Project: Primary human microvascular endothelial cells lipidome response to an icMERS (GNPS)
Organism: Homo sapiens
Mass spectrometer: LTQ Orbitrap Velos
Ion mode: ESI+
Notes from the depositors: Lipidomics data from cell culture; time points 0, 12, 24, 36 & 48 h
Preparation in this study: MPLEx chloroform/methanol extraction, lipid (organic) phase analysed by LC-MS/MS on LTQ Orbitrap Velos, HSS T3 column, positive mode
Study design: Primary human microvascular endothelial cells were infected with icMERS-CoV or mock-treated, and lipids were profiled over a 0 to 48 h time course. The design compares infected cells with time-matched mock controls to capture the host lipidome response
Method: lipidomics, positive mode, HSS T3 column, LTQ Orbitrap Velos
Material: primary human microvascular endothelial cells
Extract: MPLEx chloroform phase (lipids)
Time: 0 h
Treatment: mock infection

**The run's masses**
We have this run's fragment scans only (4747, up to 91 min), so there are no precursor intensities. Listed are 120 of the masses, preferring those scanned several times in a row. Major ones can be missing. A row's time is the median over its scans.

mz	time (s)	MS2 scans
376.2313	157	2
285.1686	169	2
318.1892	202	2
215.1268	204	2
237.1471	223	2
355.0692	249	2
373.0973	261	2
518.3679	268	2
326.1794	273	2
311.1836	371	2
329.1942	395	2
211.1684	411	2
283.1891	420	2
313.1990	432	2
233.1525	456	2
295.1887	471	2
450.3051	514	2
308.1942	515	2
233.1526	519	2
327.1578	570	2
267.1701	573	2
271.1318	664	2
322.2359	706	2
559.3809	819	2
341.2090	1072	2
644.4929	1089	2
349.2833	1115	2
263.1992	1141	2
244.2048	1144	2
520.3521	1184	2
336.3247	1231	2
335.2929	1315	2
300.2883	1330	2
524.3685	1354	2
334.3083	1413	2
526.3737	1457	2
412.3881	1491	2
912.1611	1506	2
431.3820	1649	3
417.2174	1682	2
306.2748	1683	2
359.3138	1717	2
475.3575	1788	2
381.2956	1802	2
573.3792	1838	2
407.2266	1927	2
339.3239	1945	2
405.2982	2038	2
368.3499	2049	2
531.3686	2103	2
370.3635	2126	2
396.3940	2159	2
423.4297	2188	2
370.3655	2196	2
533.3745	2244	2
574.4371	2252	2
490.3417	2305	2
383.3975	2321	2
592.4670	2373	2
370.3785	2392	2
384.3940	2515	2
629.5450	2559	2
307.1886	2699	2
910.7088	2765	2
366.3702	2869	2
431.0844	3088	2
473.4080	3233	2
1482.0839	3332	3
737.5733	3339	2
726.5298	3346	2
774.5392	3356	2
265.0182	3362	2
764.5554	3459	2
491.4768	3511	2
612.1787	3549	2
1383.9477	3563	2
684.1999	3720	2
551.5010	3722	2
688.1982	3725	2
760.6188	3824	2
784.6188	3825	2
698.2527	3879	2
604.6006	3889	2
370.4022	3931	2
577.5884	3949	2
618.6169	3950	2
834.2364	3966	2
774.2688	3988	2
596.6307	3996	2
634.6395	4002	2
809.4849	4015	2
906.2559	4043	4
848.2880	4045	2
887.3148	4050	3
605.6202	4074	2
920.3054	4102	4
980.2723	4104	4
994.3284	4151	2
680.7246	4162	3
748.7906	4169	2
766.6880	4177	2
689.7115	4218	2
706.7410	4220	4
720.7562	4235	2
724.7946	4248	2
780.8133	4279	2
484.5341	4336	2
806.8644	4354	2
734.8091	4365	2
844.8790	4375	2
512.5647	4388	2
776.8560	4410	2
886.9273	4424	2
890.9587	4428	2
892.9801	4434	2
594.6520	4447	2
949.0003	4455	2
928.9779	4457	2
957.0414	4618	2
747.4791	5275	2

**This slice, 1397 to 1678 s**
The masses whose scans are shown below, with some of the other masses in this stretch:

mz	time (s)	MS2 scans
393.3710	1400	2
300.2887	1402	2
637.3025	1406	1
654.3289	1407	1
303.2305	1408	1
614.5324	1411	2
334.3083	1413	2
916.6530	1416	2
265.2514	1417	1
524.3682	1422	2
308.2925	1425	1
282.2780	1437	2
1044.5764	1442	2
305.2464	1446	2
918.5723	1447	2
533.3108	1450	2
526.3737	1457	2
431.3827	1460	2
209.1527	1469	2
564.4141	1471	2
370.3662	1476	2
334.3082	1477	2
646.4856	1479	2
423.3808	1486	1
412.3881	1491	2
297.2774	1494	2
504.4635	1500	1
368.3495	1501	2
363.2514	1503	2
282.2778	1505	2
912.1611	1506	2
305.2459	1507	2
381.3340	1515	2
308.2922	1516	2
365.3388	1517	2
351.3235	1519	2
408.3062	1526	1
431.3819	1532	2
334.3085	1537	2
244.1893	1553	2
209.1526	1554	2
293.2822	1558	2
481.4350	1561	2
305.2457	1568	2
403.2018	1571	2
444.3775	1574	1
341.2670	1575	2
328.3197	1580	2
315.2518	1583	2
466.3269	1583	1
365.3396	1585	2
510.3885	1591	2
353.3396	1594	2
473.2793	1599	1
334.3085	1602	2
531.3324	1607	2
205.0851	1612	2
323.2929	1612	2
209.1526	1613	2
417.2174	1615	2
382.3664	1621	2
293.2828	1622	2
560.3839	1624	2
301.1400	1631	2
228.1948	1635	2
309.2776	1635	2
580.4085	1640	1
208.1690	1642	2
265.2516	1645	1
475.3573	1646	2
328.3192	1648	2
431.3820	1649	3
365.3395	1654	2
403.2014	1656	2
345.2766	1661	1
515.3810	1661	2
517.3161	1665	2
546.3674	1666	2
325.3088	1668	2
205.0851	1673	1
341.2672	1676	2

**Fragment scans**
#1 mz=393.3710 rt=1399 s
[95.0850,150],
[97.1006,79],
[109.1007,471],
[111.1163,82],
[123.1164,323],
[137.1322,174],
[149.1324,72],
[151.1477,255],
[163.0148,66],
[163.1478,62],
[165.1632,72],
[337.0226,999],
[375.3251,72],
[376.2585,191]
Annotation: Best ion formula, uncertain: C26H49O2+. This scan alone may not settle the call.
Assigned peaks: 95.0850 C7H11+; 97.1006 C7H13+; 109.1007 C8H13+; 111.1163 C8H15+; 123.1164 C9H15+; 137.1322 C10H17+; 149.1324 C11H17+; 151.1477 C11H19+; 163.1478 C12H19+; 165.1632 C12H21+

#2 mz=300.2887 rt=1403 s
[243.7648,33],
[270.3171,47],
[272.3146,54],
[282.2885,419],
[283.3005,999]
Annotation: Ion formula C18H38NO2+; adduct and structure open. Some main peaks are unassigned, so the spectrum may be mixed.

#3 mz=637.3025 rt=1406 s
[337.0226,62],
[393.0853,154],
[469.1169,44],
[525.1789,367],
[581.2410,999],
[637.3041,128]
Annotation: Precursor loses C4H8 to 581.2410. Candidate ion formulas, none certain: C29H49O15+ 0.76. If right, neutral C29H48O15, [M+H]+. If C29H49O15+: fragment formulas: 581.2410 C25H41O15+, 525.1789 C21H33O15+, 469.1169 C17H25O15+, 393.0853 C11H21O15+. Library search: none.

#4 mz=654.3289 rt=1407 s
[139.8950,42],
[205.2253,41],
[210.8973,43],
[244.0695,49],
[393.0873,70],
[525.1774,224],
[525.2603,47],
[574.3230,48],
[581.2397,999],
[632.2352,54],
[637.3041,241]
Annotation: Best ion formula, uncertain: C33H54NO8P2+.
Assigned peaks: 525.1774 C25H35O8P2+; 581.2397 C29H43O8P2+ (loss of C4H11N); 637.3041 C33H51O8P2+ (loss of NH3)
Possible structures for C33H50O8P2 [M+NH4]+ (probability): CC(C)(C)c1ccc(OP2(=O)OCC3(CO2)COP(=O)(Oc2ccc(C(C)(C)C)cc2C(C)(C)C)OC3)c(C(C)(C)C)c1 33%; not listed 67%

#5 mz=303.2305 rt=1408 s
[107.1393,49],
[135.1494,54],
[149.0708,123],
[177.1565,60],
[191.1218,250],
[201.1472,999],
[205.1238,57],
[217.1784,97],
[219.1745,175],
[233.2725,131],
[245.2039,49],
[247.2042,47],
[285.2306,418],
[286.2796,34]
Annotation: Best ion formula, uncertain: C20H31O2+. This scan alone may not settle the call.

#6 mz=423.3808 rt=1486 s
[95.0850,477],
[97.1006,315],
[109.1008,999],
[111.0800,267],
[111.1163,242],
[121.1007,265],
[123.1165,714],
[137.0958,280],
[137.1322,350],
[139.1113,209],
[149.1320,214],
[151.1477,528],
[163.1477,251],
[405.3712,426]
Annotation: Ion formula C27H51O3+; adduct and structure open.
Assigned peaks: 95.0850 C7H11+; 97.1006 C7H13+; 109.1008 C8H13+; 111.0800 C7H11O+; 111.1163 C8H15+; 121.1007 C9H13+; 123.1165 C9H15+; 137.0958 C9H13O+; 137.1322 C10H17+; 139.1113 C9H15O+; 149.1320 C11H17+; 151.1477 C11H19+; 163.1477 C12H19+; 405.3712 C27H49O2+ (loss of H2O)

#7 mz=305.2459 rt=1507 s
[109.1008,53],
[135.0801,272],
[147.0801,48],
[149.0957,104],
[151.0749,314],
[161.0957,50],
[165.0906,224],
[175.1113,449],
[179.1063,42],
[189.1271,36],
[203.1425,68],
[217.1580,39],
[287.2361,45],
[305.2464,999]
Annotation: Ion formula C20H33O2+; adduct and structure open.
Assigned peaks: 109.1008 C8H13+; 135.0801 C9H11O+; 147.0801 C10H11O+; 149.0957 C10H13O+; 151.0749 C9H11O2+; 161.0957 C11H13O+; 165.0906 C10H13O2+; 175.1113 C12H15O+; 179.1063 C11H15O2+; 189.1271 C13H17O+; 203.1425 C14H19O+; 217.1580 C15H21O+ (loss of C5H12O); 287.2361 C20H31O+ (loss of H2O); 305.2464 C20H33O2+ precursor

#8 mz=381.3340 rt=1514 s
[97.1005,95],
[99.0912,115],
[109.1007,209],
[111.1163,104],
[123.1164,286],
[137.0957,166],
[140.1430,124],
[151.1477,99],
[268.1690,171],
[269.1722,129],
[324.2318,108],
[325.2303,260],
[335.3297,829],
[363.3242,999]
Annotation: Ion formula C24H45O3+; adduct and structure open.
Assigned peaks: 97.1005 C7H13+; 109.1007 C8H13+; 111.1163 C8H15+; 123.1164 C9H15+; 137.0957 C9H13O+; 151.1477 C11H19+; 335.3297 C23H43O+ (loss of CH2O2); 363.3242 C24H43O2+ (loss of H2O)

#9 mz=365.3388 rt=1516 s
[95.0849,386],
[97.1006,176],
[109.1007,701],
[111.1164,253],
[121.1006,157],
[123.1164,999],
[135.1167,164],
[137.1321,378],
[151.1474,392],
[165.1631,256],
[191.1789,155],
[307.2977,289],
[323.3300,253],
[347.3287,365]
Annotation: C24H45O2+; most likely C24H44O2 as [M+H]+. No structure assigned.
Assigned peaks: 95.0849 C7H11+; 97.1006 C7H13+; 109.1007 C8H13+; 111.1164 C8H15+; 121.1006 C9H13+; 123.1164 C9H15+; 135.1167 C10H15+; 137.1321 C10H17+; 151.1474 C11H19+; 165.1631 C12H21+; 191.1789 C14H23+; 307.2977 C21H39O+ (loss of C3H6O); 323.3300 C22H43O+ (loss of C2H2O); 347.3287 C24H43O+ (loss of H2O)

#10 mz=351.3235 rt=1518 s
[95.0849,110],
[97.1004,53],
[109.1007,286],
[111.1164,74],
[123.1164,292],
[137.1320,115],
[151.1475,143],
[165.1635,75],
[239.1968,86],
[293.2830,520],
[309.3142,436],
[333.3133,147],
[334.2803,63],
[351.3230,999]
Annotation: Ion formula C23H43O2+; adduct and structure open.
Assigned peaks: 95.0849 C7H11+; 97.1004 C7H13+; 109.1007 C8H13+; 111.1164 C8H15+; 123.1164 C9H15+; 137.1320 C10H17+; 151.1475 C11H19+; 165.1635 C12H21+; 293.2830 C20H37O+ (loss of C3H6O); 309.3142 C21H41O+ (loss of C2H2O); 333.3133 C23H41O+ (loss of H2O); 351.3230 C23H43O2+ precursor

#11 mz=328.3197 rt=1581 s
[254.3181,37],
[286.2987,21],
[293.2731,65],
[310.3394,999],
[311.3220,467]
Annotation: Best ion formula, uncertain: C20H42NO2+. This scan alone may not settle the call. Some main peaks are unassigned, so the spectrum may be mixed.

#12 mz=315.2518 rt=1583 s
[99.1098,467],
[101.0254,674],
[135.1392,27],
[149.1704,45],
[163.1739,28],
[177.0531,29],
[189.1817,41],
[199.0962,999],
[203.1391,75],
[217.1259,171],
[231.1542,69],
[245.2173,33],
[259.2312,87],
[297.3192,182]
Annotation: Ion formula C18H35O4+; adduct and structure open. This scan alone may not settle the call. Some main peaks are unassigned, so the spectrum may be mixed.

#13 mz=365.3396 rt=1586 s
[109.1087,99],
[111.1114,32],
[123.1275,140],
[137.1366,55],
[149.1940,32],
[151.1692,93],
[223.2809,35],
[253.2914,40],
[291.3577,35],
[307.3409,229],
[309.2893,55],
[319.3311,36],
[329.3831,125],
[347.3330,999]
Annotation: Ion formula C24H45O2+; adduct and structure open. This scan alone may not settle the call.

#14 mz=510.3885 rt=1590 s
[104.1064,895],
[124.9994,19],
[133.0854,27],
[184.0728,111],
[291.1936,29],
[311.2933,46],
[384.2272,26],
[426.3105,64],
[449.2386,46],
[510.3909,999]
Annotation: A weak lead: LPC O-18:0, C26H56NO6P, [M+H]+.
Assigned peaks: 104.1064 C5H14NO+; 184.0728 C5H15NO4P+; 311.2933 C20H39O2+; 426.3105 C24H45NO3P+; 510.3909 C26H57NO6P+ precursor

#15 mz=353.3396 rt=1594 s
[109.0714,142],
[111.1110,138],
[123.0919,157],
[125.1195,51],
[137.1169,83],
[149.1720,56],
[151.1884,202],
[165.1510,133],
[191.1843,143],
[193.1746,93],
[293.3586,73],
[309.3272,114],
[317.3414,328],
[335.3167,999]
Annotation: Ion formula C23H45O2+; adduct and structure open. This scan alone may not settle the call. Some main peaks are unassigned, so the spectrum may be mixed.

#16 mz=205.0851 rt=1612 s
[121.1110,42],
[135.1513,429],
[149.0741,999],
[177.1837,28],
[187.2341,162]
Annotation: Best ion formula, uncertain: C12H13O3+. This scan alone may not settle the call. Some main peaks are unassigned, so the spectrum may be mixed.

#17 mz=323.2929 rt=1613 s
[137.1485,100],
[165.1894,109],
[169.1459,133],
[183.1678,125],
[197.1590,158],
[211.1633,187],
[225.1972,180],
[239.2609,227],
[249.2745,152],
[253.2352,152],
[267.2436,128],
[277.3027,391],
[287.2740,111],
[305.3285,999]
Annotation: Best ion formula, uncertain: C21H39O2+. This scan alone may not settle the call. Some main peaks are unassigned, so the spectrum may be mixed.

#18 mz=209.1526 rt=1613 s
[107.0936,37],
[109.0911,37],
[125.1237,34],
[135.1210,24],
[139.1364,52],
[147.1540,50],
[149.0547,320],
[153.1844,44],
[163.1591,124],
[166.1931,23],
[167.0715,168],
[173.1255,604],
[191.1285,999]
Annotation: Ion formula C13H21O2+; adduct and structure open. This scan alone may not settle the call. Some main peaks are unassigned, so the spectrum may be mixed.

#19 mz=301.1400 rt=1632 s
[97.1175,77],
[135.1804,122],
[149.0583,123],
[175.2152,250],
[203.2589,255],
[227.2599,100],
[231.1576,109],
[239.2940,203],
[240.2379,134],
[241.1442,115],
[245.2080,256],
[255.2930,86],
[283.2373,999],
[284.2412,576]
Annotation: Best ion formula, uncertain: C16H22NaO4+. This scan alone may not settle the call.

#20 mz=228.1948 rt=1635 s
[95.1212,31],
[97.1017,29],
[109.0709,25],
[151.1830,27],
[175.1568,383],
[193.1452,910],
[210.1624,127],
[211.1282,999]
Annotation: Ion formula C13H26NO2+; adduct and structure open. This scan alone may not settle the call.

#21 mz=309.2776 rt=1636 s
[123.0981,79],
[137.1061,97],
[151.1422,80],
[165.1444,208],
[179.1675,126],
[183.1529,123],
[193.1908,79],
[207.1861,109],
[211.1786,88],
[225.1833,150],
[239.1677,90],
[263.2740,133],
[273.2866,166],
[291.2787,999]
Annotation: Best ion formula, uncertain: C20H37O2+. Some main peaks are unassigned, so the spectrum may be mixed.

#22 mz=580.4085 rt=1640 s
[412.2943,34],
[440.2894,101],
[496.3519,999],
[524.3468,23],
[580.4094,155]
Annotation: Best ion formula, uncertain: C35H54N3O4+.
Assigned peaks: 440.2894 C26H38N3O3+; 496.3519 C30H46N3O3+ (loss of C5H8O); 580.4094 C35H54N3O4+ precursor

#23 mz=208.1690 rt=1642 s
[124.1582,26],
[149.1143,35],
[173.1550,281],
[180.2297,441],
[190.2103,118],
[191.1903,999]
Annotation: Ion formula C13H22NO+; adduct and structure open. This scan alone may not settle the call. Some main peaks are unassigned, so the spectrum may be mixed.

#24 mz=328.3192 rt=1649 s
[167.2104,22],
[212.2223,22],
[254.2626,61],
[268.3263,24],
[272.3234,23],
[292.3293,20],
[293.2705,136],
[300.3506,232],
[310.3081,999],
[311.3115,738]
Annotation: Ion formula C20H42NO2+; adduct and structure open.

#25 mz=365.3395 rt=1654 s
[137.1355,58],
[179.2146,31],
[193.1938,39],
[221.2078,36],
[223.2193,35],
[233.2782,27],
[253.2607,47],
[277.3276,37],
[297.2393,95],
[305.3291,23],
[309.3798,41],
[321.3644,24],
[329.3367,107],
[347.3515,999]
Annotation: Ion formula C24H45O2+; adduct and structure open. This scan alone may not settle the call. Some main peaks are unassigned, so the spectrum may be mixed.

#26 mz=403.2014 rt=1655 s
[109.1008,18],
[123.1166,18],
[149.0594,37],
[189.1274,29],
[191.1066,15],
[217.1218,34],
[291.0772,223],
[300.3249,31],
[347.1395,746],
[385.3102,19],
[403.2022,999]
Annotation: Best ion formula, uncertain: C23H32O4P+.
Assigned peaks: 291.0772 C15H16O4P+; 347.1395 C19H24O4P+ (loss of C4H8); 403.2022 C23H32O4P+ precursor
Possible structures for C23H31O4P [M+H]+ (probability): Cc1cc2c(c(C(C)(C)C)c1)OP(=O)(O)Oc1c(cc(C)cc1C(C)(C)C)C2 46%; not listed 54%

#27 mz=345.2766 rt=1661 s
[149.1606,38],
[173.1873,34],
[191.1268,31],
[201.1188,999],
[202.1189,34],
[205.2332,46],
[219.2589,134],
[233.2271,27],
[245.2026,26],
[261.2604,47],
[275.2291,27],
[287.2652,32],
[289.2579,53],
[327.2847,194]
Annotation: Ion formula C23H37O2+; adduct and structure open. This scan alone may not settle the call.

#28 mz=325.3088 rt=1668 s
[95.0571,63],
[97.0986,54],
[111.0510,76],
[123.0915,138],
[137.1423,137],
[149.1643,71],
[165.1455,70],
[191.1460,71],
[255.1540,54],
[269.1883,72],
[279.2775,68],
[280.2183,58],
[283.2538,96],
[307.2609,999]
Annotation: Ion formula C21H41O2+; adduct and structure open. This scan alone may not settle the call. Some main peaks are unassigned, so the spectrum may be mixed.

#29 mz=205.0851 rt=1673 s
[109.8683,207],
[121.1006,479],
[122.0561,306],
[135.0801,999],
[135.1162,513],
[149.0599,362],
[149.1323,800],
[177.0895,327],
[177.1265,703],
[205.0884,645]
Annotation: Best ion formula, uncertain: C12H13O3+.

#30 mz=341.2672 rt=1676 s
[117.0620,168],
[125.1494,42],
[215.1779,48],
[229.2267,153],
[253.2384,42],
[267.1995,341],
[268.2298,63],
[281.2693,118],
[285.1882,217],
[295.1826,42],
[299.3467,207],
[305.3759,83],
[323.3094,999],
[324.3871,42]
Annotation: Ion formula C20H37O4+; adduct and structure open. This scan alone may not settle the call. Some main peaks are unassigned, so the spectrum may be mixed.

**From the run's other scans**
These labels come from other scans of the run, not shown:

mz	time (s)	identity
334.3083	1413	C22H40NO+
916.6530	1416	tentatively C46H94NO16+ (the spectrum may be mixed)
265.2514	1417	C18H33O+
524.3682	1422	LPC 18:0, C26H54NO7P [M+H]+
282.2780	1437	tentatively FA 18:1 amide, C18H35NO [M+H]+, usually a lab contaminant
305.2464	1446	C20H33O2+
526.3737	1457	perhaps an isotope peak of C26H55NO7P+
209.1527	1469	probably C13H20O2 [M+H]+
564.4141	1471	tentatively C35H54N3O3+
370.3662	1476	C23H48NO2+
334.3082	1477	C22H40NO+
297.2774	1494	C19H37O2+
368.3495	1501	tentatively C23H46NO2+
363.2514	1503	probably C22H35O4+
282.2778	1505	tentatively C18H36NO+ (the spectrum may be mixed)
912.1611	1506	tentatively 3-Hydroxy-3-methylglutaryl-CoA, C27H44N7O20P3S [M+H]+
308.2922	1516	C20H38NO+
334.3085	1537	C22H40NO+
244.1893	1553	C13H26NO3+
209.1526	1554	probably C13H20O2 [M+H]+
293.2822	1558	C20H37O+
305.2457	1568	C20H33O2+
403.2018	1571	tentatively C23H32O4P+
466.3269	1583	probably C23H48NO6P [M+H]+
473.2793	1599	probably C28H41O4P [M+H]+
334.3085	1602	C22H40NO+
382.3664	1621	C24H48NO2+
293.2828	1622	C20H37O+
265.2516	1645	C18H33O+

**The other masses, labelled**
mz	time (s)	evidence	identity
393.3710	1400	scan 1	tentatively C26H49O2+
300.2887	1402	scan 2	probably C18H38NO2+ (the spectrum may be mixed)
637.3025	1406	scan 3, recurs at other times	not assigned (perhaps background, or a peak's tail)
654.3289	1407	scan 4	tentatively C33H54NO8P2+
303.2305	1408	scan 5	tentatively C20H31O2+
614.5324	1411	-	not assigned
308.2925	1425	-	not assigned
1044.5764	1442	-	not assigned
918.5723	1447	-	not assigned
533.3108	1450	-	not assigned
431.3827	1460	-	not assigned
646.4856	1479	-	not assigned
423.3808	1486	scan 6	C27H51O3+
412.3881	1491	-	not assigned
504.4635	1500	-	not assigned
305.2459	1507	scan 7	C20H33O2+
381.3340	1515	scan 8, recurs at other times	C24H45O3+ (perhaps background, or a peak's tail)
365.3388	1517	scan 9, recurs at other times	probably C24H44O2 [M+H]+ (perhaps background, or a peak's tail)
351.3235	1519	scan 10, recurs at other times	C23H43O2+ (perhaps background, or a peak's tail)
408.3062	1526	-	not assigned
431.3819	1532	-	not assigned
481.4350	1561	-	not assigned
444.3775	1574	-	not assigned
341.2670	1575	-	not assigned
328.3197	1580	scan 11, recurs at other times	tentatively C20H42NO2+ (the spectrum may be mixed) (perhaps background, or a peak's tail)
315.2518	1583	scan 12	probably C18H35O4+ (the spectrum may be mixed)
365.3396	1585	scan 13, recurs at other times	probably C24H45O2+ (perhaps background, or a peak's tail)
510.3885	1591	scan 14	tentatively LPC O-18:0, C26H56NO6P [M+H]+
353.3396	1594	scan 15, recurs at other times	probably C23H45O2+ (the spectrum may be mixed) (perhaps background, or a peak's tail)
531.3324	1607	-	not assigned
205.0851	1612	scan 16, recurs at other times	tentatively C12H13O3+ (the spectrum may be mixed) (perhaps background, or a peak's tail)
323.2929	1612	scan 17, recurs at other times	tentatively C21H39O2+ (the spectrum may be mixed) (perhaps background, or a peak's tail)
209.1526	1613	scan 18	probably C13H21O2+ (the spectrum may be mixed)
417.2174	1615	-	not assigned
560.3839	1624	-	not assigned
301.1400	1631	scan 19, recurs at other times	tentatively C16H22NaO4+ (perhaps background, or a peak's tail)
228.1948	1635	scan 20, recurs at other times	probably C13H26NO2+ (perhaps background, or a peak's tail)
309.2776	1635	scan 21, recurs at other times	tentatively C20H37O2+ (the spectrum may be mixed) (perhaps background, or a peak's tail)
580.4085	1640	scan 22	tentatively C35H54N3O4+
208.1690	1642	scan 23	probably C13H22NO+ (the spectrum may be mixed)
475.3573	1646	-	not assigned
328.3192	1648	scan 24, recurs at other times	probably C20H42NO2+ (perhaps background, or a peak's tail)
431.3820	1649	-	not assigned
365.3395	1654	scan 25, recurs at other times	probably C24H45O2+ (the spectrum may be mixed) (perhaps background, or a peak's tail)
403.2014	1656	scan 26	tentatively C23H32O4P+
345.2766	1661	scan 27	probably C23H37O2+
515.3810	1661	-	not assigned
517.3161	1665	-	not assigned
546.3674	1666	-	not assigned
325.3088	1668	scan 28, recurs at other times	probably C21H41O2+ (the spectrum may be mixed) (perhaps background, or a peak's tail)
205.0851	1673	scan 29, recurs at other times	tentatively C12H13O3+ (perhaps background, or a peak's tail)
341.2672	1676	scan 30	probably C20H37O4+ (the spectrum may be mixed)